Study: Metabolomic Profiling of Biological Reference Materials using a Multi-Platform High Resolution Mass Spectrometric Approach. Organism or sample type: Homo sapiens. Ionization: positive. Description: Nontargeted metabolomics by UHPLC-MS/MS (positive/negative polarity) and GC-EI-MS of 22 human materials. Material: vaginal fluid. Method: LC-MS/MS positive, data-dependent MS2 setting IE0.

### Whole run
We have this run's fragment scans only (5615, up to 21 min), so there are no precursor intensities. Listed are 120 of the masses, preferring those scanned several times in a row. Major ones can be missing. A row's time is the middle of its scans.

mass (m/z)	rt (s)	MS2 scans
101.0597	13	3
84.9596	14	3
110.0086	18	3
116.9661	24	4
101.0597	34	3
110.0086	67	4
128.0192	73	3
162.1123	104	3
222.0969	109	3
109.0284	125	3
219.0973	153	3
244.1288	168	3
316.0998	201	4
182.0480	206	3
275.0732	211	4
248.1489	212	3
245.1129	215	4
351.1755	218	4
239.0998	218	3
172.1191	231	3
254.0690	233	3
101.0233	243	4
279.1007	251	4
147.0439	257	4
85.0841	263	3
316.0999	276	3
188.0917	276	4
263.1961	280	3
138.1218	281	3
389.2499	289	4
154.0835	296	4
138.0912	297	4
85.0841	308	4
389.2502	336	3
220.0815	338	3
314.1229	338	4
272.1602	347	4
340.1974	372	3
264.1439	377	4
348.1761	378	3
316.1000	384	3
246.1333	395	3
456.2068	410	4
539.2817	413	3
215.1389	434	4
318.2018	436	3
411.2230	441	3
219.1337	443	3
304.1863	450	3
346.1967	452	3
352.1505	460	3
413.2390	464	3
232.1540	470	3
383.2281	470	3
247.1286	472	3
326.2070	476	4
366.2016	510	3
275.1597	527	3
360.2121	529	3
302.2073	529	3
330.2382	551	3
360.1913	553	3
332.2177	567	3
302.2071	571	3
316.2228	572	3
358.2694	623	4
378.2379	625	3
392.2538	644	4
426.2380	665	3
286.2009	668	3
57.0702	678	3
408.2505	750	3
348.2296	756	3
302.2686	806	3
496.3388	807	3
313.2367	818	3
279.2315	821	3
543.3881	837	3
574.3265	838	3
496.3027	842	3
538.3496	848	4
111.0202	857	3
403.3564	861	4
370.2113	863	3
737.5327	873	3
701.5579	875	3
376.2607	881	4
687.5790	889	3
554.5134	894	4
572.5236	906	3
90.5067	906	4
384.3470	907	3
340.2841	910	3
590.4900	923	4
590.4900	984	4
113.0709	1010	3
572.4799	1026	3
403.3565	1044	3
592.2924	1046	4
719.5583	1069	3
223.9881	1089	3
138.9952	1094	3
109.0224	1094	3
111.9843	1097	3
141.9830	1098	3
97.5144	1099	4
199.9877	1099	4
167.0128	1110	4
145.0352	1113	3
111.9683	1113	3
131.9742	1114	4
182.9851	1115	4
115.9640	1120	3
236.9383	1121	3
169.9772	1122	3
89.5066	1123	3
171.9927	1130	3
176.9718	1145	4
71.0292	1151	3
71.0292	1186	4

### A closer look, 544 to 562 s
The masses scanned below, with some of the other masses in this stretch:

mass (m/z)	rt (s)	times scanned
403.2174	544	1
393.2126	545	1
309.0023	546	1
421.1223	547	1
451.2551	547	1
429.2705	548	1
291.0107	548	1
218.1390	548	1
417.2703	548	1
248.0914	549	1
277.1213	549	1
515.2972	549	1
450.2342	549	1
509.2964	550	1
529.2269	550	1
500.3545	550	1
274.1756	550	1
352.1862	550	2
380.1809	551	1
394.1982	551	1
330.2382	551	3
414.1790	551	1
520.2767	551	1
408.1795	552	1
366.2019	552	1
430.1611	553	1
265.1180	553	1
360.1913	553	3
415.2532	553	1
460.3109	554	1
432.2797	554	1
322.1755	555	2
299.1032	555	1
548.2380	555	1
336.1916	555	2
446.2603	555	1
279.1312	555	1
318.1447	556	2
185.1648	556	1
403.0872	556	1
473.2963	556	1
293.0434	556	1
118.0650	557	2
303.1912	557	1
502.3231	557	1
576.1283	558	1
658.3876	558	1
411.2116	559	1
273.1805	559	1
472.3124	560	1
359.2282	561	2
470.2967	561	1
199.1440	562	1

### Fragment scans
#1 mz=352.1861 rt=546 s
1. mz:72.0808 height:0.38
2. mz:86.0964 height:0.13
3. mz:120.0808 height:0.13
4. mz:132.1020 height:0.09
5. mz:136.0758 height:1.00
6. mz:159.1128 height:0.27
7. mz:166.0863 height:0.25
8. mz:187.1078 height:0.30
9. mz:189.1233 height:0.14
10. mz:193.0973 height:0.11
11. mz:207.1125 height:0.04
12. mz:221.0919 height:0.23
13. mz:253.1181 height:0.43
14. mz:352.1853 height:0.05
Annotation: Ion formula C17H26N3O5+; adduct and structure open.
Peak formulas, by exact mass: 72.0808: C4H10N+; 86.0964: C5H12N+; 120.0808: C8H10N+; 132.1020: C6H14NO2+; 136.0758: C8H10NO+; 159.1128: C7H15N2O2+; 166.0863: C9H12NO2+; 187.1078: C8H15N2O3+; 189.1233: C8H17N2O3+; 193.0973: C10H13N2O2+; 207.1125: C11H15N2O2+; 221.0919: C11H13N2O3+; 253.1181: C12H17N2O4+ (loss of C5H9NO); 352.1853: precursor

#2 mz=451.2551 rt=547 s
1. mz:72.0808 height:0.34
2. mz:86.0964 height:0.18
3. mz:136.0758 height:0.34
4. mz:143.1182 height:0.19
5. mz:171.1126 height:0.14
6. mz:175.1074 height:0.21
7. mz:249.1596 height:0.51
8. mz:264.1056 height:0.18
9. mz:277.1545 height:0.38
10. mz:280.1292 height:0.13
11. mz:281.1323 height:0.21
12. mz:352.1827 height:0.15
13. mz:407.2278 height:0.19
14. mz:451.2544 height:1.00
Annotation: Best ion formula, uncertain: C22H35N4O6+.
Peak formulas, by exact mass: 72.0808: C4H10N+; 86.0964: C5H12N+; 136.0758: C8H10NO+; 143.1182: C7H15N2O+; 171.1126: C8H15N2O2+; 175.1074: C7H15N2O3+; 249.1596: C14H21N2O2+; 277.1545: C15H21N2O3+; 280.1292: C13H18N3O4+; 407.2278: C20H31N4O5+ (loss of C2H4O); 451.2544: precursor

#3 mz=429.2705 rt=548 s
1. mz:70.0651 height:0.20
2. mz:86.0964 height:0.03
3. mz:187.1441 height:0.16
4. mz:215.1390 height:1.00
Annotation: Ion formula C20H37N4O6+; adduct and structure open.
Peak formulas, by exact mass: 70.0651: C4H8N+; 187.1441: C9H19N2O2+; 215.1390: C10H19N2O3+

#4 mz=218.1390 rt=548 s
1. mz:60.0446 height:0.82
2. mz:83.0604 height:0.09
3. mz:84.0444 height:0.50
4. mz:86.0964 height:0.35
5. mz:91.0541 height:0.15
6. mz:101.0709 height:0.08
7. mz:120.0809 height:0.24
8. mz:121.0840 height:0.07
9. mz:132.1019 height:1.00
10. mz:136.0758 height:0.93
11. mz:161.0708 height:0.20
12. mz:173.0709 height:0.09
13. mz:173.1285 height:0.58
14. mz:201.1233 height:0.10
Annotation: Best ion formula, uncertain: C10H20NO4+.
Peak formulas, by exact mass: 60.0446: C2H6NO+; 84.0444: C4H6NO+; 86.0964: C5H12N+; 91.0541: C7H7+; 120.0809: C8H10N+; 132.1019: C6H14NO2+ (loss of C4H6O2); 136.0758: C8H10NO+

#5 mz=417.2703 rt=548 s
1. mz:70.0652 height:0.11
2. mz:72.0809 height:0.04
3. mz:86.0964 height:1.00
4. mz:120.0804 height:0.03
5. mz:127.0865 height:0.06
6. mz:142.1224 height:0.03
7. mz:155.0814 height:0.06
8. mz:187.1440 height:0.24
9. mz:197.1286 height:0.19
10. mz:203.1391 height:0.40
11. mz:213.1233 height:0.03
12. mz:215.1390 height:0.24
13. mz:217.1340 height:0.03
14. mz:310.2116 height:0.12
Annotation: Likely formula C19H36N4O6 ([M+H]+, ion C19H37N4O6+). Likely class: Polypeptides.
Peak formulas, by exact mass: 70.0652: C4H8N+; 72.0809: C4H10N+; 86.0964: C5H12N+; 127.0865: C6H11N2O+; 155.0814: C7H11N2O2+; 187.1440: C9H19N2O2+; 197.1286: C10H17N2O2+; 203.1391: C9H19N2O3+; 215.1390: C10H19N2O3+; 310.2116: C16H28N3O3+

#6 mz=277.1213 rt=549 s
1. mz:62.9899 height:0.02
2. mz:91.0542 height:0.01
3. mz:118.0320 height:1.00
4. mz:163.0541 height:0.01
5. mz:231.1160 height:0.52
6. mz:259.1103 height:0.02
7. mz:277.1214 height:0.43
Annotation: Likely formula C11H20N2O4S ([M+H]+, ion C11H21N2O4S+).
Peak formulas, by exact mass: 118.0320: C4H8NOS+; 231.1160: C10H19N2O2S+ (loss of CH2O2); 277.1214: precursor

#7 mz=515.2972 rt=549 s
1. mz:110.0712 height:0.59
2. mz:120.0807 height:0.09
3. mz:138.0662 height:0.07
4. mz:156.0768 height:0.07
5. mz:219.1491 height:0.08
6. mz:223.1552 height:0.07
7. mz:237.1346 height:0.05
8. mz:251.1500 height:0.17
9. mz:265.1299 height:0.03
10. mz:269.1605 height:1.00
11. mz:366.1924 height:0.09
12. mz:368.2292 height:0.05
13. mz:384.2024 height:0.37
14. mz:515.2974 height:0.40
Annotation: Likely formula C26H38N6O5 ([M+H]+, ion C26H39N6O5+).
Peak formulas, by exact mass: 110.0712: C5H8N3+; 120.0807: C8H10N+; 138.0662: C6H8N3O+; 156.0768: C6H10N3O2+; 219.1491: C13H19N2O+; 223.1552: C11H19N4O+; 237.1346: C11H17N4O2+; 251.1500: C12H19N4O2+; 269.1605: C12H21N4O3+; 366.1924: C20H24N5O2+; 368.2292: C17H30N5O4+; 384.2024: C20H26N5O3+; 515.2974: precursor
Chance of each structure for C26H38N6O5 [M+H]+: CCC(C)C(NC(=O)C(Cc1cnc[nH]1)NC(=O)C(NC(=O)C(N)Cc1ccccc1)C(C)C)C(=O)O (in silico): 10%; CC(C)CC(NC(=O)C(Cc1cnc[nH]1)NC(=O)C(NC(=O)C(N)Cc1ccccc1)C(C)C)C(=O)O (in silico): 10%; something else: 80%

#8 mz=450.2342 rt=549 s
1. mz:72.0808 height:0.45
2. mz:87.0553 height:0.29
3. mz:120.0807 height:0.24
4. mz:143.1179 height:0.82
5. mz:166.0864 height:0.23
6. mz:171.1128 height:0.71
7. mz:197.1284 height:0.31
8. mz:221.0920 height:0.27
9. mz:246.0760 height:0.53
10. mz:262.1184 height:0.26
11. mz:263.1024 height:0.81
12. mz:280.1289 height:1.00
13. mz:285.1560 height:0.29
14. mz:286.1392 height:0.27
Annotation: Likely formula C21H31N5O6 ([M+H]+, ion C21H32N5O6+). Likely class: Polypeptides.
Peak formulas, by exact mass: 72.0808: C4H10N+; 87.0553: C3H7N2O+; 120.0807: C8H10N+; 143.1179: C7H15N2O+; 166.0864: C9H12NO2+; 171.1128: C8H15N2O2+; 197.1284: C10H17N2O2+; 221.0920: C11H13N2O3+; 246.0760: C13H12NO4+; 262.1184: C13H16N3O3+; 263.1024: C13H15N2O4+; 280.1289: C13H18N3O4+; 285.1560: C12H21N4O4+; 286.1392: C12H20N3O5+
Chance of each structure for C21H31N5O6 [M+H]+: CC(N)C(=O)NC(C(=O)NC(CC(N)=O)C(=O)NC(Cc1ccccc1)C(=O)O)C(C)C (in silico): 19%; something else: 81%

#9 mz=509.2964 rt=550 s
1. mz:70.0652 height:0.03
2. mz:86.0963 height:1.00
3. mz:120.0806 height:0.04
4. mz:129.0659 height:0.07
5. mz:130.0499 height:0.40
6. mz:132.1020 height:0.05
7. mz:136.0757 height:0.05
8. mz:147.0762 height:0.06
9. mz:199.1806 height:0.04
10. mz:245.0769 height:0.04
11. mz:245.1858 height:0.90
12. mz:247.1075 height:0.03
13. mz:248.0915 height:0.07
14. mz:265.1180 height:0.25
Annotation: Tentative formulas, best first: C25H41N4O7+, score 0.38. Fragments with one fitting formula: 147.0762 C5H11N2O3+, 136.0757 C8H10NO+, 132.1020 C6H14NO2+, 130.0499 C5H8NO3+, 129.0659 C5H9N2O2+, 86.0963 C5H12N+.

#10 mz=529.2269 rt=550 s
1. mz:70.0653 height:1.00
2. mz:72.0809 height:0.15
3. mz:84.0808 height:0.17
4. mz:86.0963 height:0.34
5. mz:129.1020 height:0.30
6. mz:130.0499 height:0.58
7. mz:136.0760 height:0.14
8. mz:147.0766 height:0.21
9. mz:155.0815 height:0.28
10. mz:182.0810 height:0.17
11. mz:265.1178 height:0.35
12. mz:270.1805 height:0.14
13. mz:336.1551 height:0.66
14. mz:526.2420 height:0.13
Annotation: Fragments with one fitting formula: 155.0815 C7H11N2O2+, 147.0766 C5H11N2O3+, 136.0760 C8H10NO+, 130.0499 C5H8NO3+, 129.1020 C6H13N2O+, 86.0963 C5H12N+, 84.0808 C5H10N+, 72.0809 C4H10N+, 70.0653 C4H8N+.

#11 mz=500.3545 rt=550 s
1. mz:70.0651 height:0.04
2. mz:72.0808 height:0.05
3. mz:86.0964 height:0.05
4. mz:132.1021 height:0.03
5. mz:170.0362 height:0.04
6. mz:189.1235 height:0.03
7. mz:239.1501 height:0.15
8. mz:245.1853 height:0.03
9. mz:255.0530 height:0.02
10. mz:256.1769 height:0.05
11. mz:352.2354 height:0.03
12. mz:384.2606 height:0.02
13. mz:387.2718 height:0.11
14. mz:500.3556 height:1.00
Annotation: Best ion formula, uncertain: C23H46N7O5+.
Peak formulas, by exact mass: 70.0651: C4H8N+; 72.0808: C4H10N+; 86.0964: C5H12N+; 132.1021: C6H14NO2+; 170.0362: C11H6O2+•; 189.1235: C8H17N2O3+; 239.1501: C11H19N4O2+; 245.1853: C12H25N2O3+; 256.1769: C11H22N5O2+; 384.2606: C18H34N5O4+; 387.2718: C17H35N6O4+; 500.3556: precursor

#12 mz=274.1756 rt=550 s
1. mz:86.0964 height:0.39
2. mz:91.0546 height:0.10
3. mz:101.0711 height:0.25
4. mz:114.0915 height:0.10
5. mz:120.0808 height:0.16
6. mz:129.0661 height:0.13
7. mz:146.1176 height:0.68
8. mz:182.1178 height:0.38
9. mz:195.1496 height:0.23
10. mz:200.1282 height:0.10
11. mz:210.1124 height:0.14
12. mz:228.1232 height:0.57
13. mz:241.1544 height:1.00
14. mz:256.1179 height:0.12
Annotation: Best ion formula, uncertain: C12H24N3O4+. This scan alone may not settle the call.
Peak formulas, by exact mass: 86.0964: C5H12N+; 91.0546: C7H7+; 101.0711: C4H9N2O+; 114.0915: C6H12NO+; 120.0808: C8H10N+; 129.0661: C5H9N2O2+; 146.1176: C7H16NO2+; 182.1178: C10H16NO2+ (loss of C2H8N2O2); 195.1496: C11H19N2O+ (loss of CH5NO3); 200.1282: C10H18NO3+ (loss of C2H6N2O); 210.1124: C11H16NO3+; 228.1232: C11H18NO4+ (loss of CH6N2)

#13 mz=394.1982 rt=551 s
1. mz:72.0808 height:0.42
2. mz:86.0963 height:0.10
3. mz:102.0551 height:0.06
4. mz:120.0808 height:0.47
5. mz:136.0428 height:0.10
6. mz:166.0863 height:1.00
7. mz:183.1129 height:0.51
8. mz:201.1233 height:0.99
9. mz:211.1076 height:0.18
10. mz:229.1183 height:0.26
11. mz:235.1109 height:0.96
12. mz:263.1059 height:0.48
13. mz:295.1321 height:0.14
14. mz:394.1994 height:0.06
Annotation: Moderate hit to Glu-Val-Phe, CC(C)C(N=C(O)C(N)CCC(=O)O)C(O)=NC(Cc1ccccc1)C(=O)O; C19H27N3O6 as [M+H]+. The formula is firmer than the structure.
Peak formulas, by exact mass: 72.0808: C4H10N+; 102.0551: C4H8NO2+; 120.0808: C8H10N+; 166.0863: C9H12NO2+; 183.1129: C9H15N2O2+; 201.1233: C9H17N2O3+; 211.1076: C10H15N2O3+; 229.1183: C10H17N2O4+; 394.1994: precursor

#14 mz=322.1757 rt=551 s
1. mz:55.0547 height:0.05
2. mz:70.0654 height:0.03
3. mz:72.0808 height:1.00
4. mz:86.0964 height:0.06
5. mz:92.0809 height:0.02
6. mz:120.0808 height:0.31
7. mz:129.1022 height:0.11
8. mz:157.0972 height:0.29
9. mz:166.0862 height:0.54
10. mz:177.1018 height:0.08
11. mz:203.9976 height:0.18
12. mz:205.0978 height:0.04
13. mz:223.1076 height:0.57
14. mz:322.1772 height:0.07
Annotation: Likely Val-Gly-Phe, CC(C)C(N)C(=O)NCC(=O)NC(Cc1ccccc1)C(=O)O or a close isomer (C16H23N3O4, [M+H]+). Likely class: Polypeptides.
Peak formulas, by exact mass: 55.0547: C4H7+; 72.0808: C4H10N+; 86.0964: C5H12N+; 120.0808: C8H10N+; 129.1022: C6H13N2O+; 157.0972: C7H13N2O2+; 166.0862: C9H12NO2+; 177.1018: C10H13N2O+; 205.0978: C11H13N2O2+; 223.1076: C11H15N2O3+ (loss of C5H9NO); 322.1772: precursor

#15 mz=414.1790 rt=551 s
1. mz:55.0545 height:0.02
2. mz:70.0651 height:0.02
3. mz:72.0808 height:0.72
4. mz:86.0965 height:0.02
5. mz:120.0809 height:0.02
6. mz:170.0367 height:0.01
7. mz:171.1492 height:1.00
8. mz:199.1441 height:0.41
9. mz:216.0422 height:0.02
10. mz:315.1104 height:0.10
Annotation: Likely formula C19H28ClN3O5 ([M+H]+, ion C19H29ClN3O5+).
Peak formulas, by exact mass: 72.0808: C4H10N+; 171.1492: C9H19N2O+; 199.1441: C10H19N2O2+; 315.1104: C14H20ClN2O4+ (loss of C5H9NO)
Chance of each structure for C19H28ClN3O5 [M+H]+: CC(C)C(N)C(=O)NC(C(=O)NC(Cc1ccc(O)c(Cl)c1)C(=O)O)C(C)C (in silico): 20%; something else: 80%

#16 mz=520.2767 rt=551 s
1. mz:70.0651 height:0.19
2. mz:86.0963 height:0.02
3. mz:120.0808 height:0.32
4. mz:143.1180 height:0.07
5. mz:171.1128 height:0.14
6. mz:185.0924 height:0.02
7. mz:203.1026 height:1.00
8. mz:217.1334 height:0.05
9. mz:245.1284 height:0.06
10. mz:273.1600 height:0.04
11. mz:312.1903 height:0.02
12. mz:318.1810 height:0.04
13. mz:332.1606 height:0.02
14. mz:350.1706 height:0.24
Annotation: Likely formula C25H37N5O7 ([M+H]+, ion C25H38N5O7+). Likely class: Polypeptides.
Peak formulas, by exact mass: 70.0651: C4H8N+; 120.0808: C8H10N+; 143.1180: C7H15N2O+; 171.1128: C8H15N2O2+; 203.1026: C8H15N2O4+; 217.1334: C13H17N2O+; 245.1284: C14H17N2O2+; 273.1600: C16H21N2O2+; 318.1810: C17H24N3O3+; 350.1706: C17H24N3O5+
Chance of each structure for C25H37N5O7 [M+H]+: CC(N)C(=O)NC(C(=O)NC(Cc1ccccc1)C(=O)N1CCCC1C(=O)NC(CO)C(=O)O)C(C)C (in silico): 14%; something else: 86%

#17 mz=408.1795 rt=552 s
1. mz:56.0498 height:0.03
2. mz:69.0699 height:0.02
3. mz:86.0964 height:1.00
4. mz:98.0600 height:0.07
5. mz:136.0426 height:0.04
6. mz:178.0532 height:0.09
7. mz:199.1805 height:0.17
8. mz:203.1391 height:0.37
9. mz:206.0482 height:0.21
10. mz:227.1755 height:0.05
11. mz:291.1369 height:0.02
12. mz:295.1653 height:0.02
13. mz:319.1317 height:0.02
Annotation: Likely formula C16H29N3O7S ([M+H]+, ion C16H30N3O7S+).
Peak formulas, by exact mass: 86.0964: C5H12N+; 98.0600: C5H8NO+; 136.0426: C4H10NO2S+; 178.0532: C6H12NO3S+; 199.1805: C11H23N2O+; 203.1391: C9H19N2O3+; 206.0482: C7H12NO4S+; 227.1755: C12H23N2O2+

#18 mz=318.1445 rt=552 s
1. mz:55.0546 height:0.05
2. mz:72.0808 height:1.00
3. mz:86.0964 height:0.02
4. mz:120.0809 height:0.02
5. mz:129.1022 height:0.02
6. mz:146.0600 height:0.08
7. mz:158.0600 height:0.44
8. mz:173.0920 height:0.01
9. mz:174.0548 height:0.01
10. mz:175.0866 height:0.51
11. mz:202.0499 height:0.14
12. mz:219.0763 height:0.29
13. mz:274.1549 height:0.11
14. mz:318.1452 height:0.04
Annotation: Ion formula C16H20N3O4+; adduct and structure open.
Peak formulas, by exact mass: 55.0546: C4H7+; 72.0808: C4H10N+; 146.0600: C9H8NO+; 158.0600: C10H8NO+; 175.0866: C10H11N2O+; 202.0499: C11H8NO3+; 219.0763: C11H11N2O3+ (loss of C5H9NO); 274.1549: C15H20N3O2+ (loss of CO2); 318.1452: precursor

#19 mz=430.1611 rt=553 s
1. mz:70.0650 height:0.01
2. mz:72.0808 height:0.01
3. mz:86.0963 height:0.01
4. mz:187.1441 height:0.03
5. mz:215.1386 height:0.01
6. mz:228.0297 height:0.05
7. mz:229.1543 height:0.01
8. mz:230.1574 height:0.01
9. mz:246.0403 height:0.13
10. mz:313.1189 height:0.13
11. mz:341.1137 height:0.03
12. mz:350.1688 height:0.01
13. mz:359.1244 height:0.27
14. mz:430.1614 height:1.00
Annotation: Elutes with scan 17, and the two masses fit one molecule, C16H29N3O7S, as [M+H]+ there and [M+Na]+ here. The ion is then C16H29N3NaO7S+.
Peak formulas, by exact mass: 72.0808: C4H10N+; 86.0963: C5H12N+; 187.1441: C9H19N2O2+; 246.0403: C7H13NNaO5S+; 313.1189: C12H22N2NaO4S+; 341.1137: C13H22N2NaO5S+ (loss of C3H7NO2); 359.1244: C13H24N2NaO6S+ (loss of C3H5NO); 430.1614: precursor

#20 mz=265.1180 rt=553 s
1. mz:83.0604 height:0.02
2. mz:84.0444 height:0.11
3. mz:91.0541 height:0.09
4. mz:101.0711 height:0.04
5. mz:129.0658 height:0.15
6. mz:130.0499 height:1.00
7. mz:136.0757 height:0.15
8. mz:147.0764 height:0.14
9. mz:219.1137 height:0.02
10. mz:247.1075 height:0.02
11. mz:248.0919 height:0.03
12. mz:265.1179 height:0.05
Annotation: Neutral formula C13H16N2O4 ([M+H]+); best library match Phenylacetylglutamine, SMILES N=C(O)CCC(N=C(O)Cc1ccccc1)C(=O)O.
Peak formulas, by exact mass: 83.0604: C4H7N2+; 84.0444: C4H6NO+; 91.0541: C7H7+ benzyl/tropylium; 101.0711: C4H9N2O+; 129.0658: C5H9N2O2+; 130.0499: C5H8NO3+; 136.0757: C8H10NO+; 147.0764: C5H11N2O3+; 219.1137: C12H15N2O2+ (loss of CH2O2); 247.1075: C13H15N2O3+ (loss of H2O); 248.0919: C13H14NO4+ (loss of NH3); 265.1179: precursor

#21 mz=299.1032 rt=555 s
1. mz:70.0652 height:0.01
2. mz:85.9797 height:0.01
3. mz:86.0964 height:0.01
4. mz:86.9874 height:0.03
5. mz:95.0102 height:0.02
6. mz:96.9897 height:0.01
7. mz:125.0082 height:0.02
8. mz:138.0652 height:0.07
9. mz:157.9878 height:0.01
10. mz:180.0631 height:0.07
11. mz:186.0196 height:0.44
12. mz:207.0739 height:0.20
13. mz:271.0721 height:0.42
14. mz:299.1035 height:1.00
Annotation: Best ion formula, uncertain: C11H20N2NaO4S+.
Peak formulas, by exact mass: 86.9874: CH4NaOS+; 95.0102: C3H4NaO2+; 180.0631: C7H11NNaO3+; 186.0196: C5H9NNaO3S+; 207.0739: C8H12N2NaO3+ (loss of C3H8OS); 271.0721: C9H16N2NaO4S+ (loss of C2H4); 299.1035: precursor

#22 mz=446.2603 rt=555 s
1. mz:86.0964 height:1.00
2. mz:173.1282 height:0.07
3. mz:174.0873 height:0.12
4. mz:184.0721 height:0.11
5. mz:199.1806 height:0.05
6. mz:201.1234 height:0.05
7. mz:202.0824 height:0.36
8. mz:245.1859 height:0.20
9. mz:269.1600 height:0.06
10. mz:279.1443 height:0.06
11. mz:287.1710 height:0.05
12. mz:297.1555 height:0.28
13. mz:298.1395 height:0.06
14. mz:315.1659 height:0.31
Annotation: Likely formula C19H35N5O7 ([M+H]+, ion C19H36N5O7+).
Peak formulas, by exact mass: 86.0964: C5H12N+; 173.1282: C8H17N2O2+; 174.0873: C6H12N3O3+; 199.1806: C11H23N2O+; 201.1234: C9H17N2O3+; 202.0824: C7H12N3O4+; 245.1859: C12H25N2O3+; 279.1443: C12H23O7+; 287.1710: C12H23N4O4+; 297.1555: C13H21N4O4+; 298.1395: C13H20N3O5+; 315.1659: C13H23N4O5+

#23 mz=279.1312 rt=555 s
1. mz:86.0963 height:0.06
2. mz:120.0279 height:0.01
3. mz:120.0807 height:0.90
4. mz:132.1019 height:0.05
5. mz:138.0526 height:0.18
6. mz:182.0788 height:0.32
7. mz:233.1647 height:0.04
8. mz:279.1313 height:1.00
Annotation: Best ion formula, uncertain: C12H20N2NaO4+. Another ion of the same compound would help confirm this.
Peak formulas, by exact mass: 86.0963: C5H12N+; 120.0807: C8H10N+; 132.1019: C6H14NO2+; 138.0526: C5H9NNaO2+; 182.0788: C7H13NNaO3+ (loss of C5H7NO); 279.1313: precursor

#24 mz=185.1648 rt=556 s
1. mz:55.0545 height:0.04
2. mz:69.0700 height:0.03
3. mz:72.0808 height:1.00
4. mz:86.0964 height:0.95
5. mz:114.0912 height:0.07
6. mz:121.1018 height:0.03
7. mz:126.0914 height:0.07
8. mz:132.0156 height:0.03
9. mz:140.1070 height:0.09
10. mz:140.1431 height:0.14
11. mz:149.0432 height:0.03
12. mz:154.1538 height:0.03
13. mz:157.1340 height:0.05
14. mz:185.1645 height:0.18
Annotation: Ion formula C10H21N2O+; adduct and structure open. Likely class: Carboxylic acids and derivatives.
Peak formulas, by exact mass: 55.0545: C4H7+; 72.0808: C4H10N+; 86.0964: C5H12N+ (loss of C5H9NO); 114.0912: C6H12NO+ (loss of C4H9N); 126.0914: C7H12NO+ (loss of C3H9N); 140.1070: C8H14NO+ (loss of C2H7N); 140.1431: C9H18N+ (loss of CH3NO); 157.1340: C8H17N2O+ (loss of C2H4); 185.1645: precursor

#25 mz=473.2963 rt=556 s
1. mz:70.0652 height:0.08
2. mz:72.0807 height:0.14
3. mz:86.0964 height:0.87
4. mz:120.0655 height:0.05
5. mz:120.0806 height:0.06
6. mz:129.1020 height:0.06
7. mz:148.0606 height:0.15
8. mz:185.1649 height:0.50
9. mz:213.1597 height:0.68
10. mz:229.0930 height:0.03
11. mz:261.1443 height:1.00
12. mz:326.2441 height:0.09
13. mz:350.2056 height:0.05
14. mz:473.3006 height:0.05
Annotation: Likely formula C22H40N4O7 ([M+H]+, ion C22H41N4O7+).
Peak formulas, by exact mass: 70.0652: C4H8N+; 72.0807: C4H10N+; 86.0964: C5H12N+; 120.0655: C4H10NO3+; 120.0806: C8H10N+; 129.1020: C6H13N2O+; 148.0606: C5H10NO4+; 185.1649: C10H21N2O+; 213.1597: C11H21N2O2+; 261.1443: C11H21N2O5+; 326.2441: C17H32N3O3+; 473.3006: precursor

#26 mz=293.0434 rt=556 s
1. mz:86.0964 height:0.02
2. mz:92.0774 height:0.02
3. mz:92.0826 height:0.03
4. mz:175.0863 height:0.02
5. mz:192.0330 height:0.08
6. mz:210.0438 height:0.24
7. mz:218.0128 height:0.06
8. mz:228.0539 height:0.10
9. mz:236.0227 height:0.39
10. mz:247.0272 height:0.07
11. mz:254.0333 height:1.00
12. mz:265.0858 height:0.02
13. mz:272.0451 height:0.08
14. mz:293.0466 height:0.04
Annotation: Reads as calcium adduct ion (CaC11H13N2O5+).

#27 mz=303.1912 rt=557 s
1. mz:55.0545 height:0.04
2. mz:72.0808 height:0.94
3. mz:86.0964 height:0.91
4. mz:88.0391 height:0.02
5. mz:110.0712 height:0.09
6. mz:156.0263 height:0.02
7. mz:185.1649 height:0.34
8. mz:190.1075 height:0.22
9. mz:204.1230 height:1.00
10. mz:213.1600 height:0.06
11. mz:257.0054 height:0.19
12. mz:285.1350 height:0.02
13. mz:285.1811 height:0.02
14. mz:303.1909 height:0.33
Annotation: Level 3: related to the [M+H]+ ion of H-Leu-Ile-OH, CCC(C)C(NC(=O)C(N)CC(C)C)C(=O)O, with +C2H2O2 (+58.0055 Da). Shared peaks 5, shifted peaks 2. Likely C14H26N2O5, observed as [M+H]+. The formula is firmer than the structure.
Peak formulas, by exact mass: 55.0545: C4H7+; 72.0808: C4H10N+; 86.0964: C5H12N+; 185.1649: C10H21N2O+; 190.1075: C8H16NO4+; 204.1230: C9H18NO4+ (loss of C5H9NO); 303.1909: precursor

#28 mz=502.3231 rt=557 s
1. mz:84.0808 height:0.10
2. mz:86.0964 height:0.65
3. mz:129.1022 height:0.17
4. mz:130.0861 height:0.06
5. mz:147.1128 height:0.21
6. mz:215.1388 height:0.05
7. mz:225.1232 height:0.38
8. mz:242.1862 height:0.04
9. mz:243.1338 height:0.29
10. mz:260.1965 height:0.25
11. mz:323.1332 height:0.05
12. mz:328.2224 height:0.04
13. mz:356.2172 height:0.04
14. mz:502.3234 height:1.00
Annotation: Likely formula C23H43N5O7 ([M+H]+, ion C23H44N5O7+).
Peak formulas, by exact mass: 84.0808: C5H10N+; 86.0964: C5H12N+; 129.1022: C6H13N2O+; 130.0861: C6H12NO2+; 147.1128: C6H15N2O2+; 215.1388: C10H19N2O3+; 225.1232: C11H17N2O3+; 242.1862: C12H24N3O2+; 243.1338: C11H19N2O4+; 260.1965: C12H26N3O3+; 328.2224: C16H30N3O4+; 356.2172: C17H30N3O5+; 502.3234: precursor

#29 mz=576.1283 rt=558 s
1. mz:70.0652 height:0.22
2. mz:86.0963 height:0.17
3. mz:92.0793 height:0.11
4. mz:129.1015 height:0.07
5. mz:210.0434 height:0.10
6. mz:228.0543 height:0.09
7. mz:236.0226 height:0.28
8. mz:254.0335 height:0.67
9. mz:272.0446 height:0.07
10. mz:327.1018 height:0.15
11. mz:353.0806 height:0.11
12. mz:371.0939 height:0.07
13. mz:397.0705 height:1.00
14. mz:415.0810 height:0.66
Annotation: Fragments with one fitting formula: 86.0963 C5H12N+, 70.0652 C4H8N+.

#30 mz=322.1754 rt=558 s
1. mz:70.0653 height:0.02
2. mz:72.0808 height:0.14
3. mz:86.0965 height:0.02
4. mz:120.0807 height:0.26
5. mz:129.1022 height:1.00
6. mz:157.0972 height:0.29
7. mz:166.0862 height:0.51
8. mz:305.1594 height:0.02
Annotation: Likely formula C16H23N3O4 ([M+H]+, ion C16H24N3O4+).
Peak formulas, by exact mass: 72.0808: C4H10N+; 120.0807: C8H10N+; 129.1022: C6H13N2O+; 157.0972: C7H13N2O2+; 166.0862: C9H12NO2+

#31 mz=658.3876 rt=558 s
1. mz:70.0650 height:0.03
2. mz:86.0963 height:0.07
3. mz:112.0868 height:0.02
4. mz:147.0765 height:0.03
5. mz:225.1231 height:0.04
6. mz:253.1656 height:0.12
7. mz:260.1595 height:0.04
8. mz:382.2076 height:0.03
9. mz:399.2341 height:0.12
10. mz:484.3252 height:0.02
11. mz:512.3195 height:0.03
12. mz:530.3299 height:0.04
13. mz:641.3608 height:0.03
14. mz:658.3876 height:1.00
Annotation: Mass differences fit NH3 to 641.3608. Fragments with one fitting formula: 147.0765 C5H11N2O3+, 112.0868 C5H10N3+, 86.0963 C5H12N+, 70.0650 C4H8N+.

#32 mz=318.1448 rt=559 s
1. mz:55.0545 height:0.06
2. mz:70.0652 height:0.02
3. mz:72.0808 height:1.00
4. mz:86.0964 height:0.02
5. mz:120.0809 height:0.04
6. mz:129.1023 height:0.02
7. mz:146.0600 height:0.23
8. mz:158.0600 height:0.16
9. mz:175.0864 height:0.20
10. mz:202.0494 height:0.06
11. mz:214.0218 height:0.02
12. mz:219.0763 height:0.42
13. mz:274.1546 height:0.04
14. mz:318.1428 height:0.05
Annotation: Level 3: related to the [M+H]+ ion of Val-trp, CC(C)C(N)C(=O)NC(Cc1c[nH]c2ccccc12)C(=O)O, with +O -H2 (+13.9793 Da). (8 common, 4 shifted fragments) Formula C16H19N3O4, [M+H]+. The link is tentative.
Peak formulas, by exact mass: 55.0545: C4H7+; 70.0652: C4H8N+; 72.0808: C4H10N+; 86.0964: C5H12N+; 120.0809: C8H10N+; 129.1023: C6H13N2O+; 146.0600: C9H8NO+; 158.0600: C10H8NO+; 202.0494: C11H8NO3+; 219.0763: C11H11N2O3+ (loss of C5H9NO); 318.1428: precursor

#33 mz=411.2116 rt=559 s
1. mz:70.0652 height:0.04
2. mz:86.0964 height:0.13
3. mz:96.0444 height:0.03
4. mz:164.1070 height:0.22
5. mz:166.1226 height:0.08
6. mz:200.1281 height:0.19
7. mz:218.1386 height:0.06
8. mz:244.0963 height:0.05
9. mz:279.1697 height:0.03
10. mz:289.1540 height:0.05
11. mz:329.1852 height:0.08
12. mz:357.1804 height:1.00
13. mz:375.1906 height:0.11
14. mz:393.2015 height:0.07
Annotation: Likely formula C20H30N2O7 ([M+H]+, ion C20H31N2O7+).
Peak formulas, by exact mass: 86.0964: C5H12N+; 164.1070: C10H14NO+; 166.1226: C10H16NO+; 200.1281: C10H18NO3+; 218.1386: C10H20NO4+; 289.1540: C16H21N2O3+; 329.1852: C19H25N2O3+; 357.1804: C20H25N2O4+ (loss of 3 H2O); 375.1906: C20H27N2O5+ (loss of 2 H2O); 393.2015: C20H29N2O6+ (loss of H2O)

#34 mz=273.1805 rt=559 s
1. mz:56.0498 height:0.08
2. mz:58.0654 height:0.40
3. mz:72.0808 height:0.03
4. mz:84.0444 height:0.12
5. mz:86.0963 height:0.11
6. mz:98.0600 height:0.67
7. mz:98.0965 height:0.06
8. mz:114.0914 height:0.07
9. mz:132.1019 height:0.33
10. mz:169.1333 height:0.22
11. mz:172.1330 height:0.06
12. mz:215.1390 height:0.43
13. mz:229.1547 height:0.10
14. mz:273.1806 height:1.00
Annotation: Likely formula C13H24N2O4 ([M+H]+, ion C13H25N2O4+).
Peak formulas, by exact mass: 56.0498: C3H6N+; 58.0654: C3H8N+; 72.0808: C4H10N+; 84.0444: C4H6NO+; 86.0963: C5H12N+; 98.0600: C5H8NO+; 98.0965: C6H12N+; 114.0914: C6H12NO+; 132.1019: C6H14NO2+; 169.1333: C9H17N2O+; 172.1330: C9H18NO2+; 215.1390: C10H19N2O3+ (loss of C3H6O); 229.1547: C11H21N2O3+ (loss of C2H4O); 273.1806: precursor

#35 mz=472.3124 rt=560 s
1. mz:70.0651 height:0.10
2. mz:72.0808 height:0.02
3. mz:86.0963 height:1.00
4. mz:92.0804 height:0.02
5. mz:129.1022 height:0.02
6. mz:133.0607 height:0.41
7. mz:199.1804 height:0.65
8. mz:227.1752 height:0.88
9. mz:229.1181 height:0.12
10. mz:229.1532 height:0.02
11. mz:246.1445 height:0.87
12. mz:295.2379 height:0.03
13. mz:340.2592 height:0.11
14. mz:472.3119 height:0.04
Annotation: Likely formula C22H41N5O6 ([M+H]+, ion C22H42N5O6+). Likely class: Polypeptides.
Peak formulas, by exact mass: 70.0651: C4H8N+; 86.0963: C5H12N+; 133.0607: C4H9N2O3+; 199.1804: C11H23N2O+; 227.1752: C12H23N2O2+; 229.1181: C10H17N2O4+; 246.1445: C10H20N3O4+; 340.2592: C18H34N3O3+; 472.3119: precursor

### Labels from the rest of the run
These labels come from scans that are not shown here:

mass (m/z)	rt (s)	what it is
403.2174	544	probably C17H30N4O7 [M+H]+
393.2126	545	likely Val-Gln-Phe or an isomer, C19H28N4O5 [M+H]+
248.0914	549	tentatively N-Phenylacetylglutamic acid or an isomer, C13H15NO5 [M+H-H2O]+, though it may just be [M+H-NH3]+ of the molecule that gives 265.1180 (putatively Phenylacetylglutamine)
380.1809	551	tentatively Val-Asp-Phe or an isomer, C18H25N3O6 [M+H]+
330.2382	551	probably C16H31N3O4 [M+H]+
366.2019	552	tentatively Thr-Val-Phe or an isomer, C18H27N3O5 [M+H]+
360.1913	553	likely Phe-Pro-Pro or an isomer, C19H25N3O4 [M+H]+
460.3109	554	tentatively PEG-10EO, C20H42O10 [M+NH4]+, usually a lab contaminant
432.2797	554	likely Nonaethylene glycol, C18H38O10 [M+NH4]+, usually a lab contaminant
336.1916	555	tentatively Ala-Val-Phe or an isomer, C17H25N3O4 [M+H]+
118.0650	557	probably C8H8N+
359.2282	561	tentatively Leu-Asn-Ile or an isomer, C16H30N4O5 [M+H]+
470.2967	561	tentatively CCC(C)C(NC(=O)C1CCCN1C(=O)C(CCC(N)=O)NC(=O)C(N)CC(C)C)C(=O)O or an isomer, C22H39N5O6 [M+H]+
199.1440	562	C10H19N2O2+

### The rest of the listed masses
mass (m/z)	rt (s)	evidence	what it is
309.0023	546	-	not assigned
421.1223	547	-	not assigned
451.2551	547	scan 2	tentatively C22H35N4O6+
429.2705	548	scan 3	C20H37N4O6+
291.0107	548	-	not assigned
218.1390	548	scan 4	tentatively C10H20NO4+
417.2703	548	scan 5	probably C19H36N4O6 [M+H]+
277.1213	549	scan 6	probably C11H20N2O4S [M+H]+
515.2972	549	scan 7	probably C26H38N6O5 [M+H]+
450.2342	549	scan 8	probably C21H31N5O6 [M+H]+
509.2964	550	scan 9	not assigned
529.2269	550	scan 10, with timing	probably [2M+H]+ of the molecule that gives 265.1180 (putatively Phenylacetylglutamine)
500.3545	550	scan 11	tentatively C23H46N7O5+
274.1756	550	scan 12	tentatively C12H24N3O4+
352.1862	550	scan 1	C17H26N3O5+
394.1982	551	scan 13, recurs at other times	tentatively Glu-Val-Phe or an isomer, C19H27N3O6 [M+H]+ (perhaps background, or a peak's tail)
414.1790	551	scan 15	probably C19H28ClN3O5 [M+H]+
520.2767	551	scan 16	probably C25H37N5O7 [M+H]+
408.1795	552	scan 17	probably C16H29N3O7S [M+H]+
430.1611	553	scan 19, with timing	probably [M+Na]+ of the molecule that gives 408.1795 (C16H29N3O7S)
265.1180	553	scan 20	putatively Phenylacetylglutamine, C13H16N2O4 [M+H]+
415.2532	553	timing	probably [M+H]+ of the molecule that gives 432.2797 (likely Nonaethylene glycol), usually a lab contaminant
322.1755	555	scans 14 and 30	likely Val-Gly-Phe or an isomer, C16H23N3O4 [M+H]+
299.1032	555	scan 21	tentatively C11H20N2NaO4S+
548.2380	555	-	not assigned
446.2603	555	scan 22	probably C19H35N5O7 [M+H]+
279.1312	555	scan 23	tentatively C12H20N2NaO4+
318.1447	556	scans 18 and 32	probably C16H19N3O4 [M+H]+
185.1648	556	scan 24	C10H21N2O+
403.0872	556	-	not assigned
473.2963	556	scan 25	probably C22H40N4O7 [M+H]+
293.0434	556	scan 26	probably a calcium adduct ion
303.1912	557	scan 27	probably C14H26N2O5 [M+H]+
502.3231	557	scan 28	probably C23H43N5O7 [M+H]+
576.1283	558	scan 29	not assigned
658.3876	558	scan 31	not assigned
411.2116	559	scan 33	probably C20H30N2O7 [M+H]+
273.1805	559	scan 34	probably C13H24N2O4 [M+H]+
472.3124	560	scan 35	probably C22H41N5O6 [M+H]+

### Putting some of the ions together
- At 552 s, 2 masses probably come from one molecule, C16H29N3O7S: 408.1795 [M+H]+ and 430.1611 [M+Na]+.
- At 553 s, 2 masses probably come from one molecule, putatively Phenylacetylglutamine (C13H16N2O4): 265.1180 [M+H]+ and 529.2269 [2M+H]+.
- At 554 s, 2 masses probably come from one molecule, likely Nonaethylene glycol (C18H38O10), usually a lab contaminant: 432.2797 [M+NH4]+ and 415.2532 [M+H]+.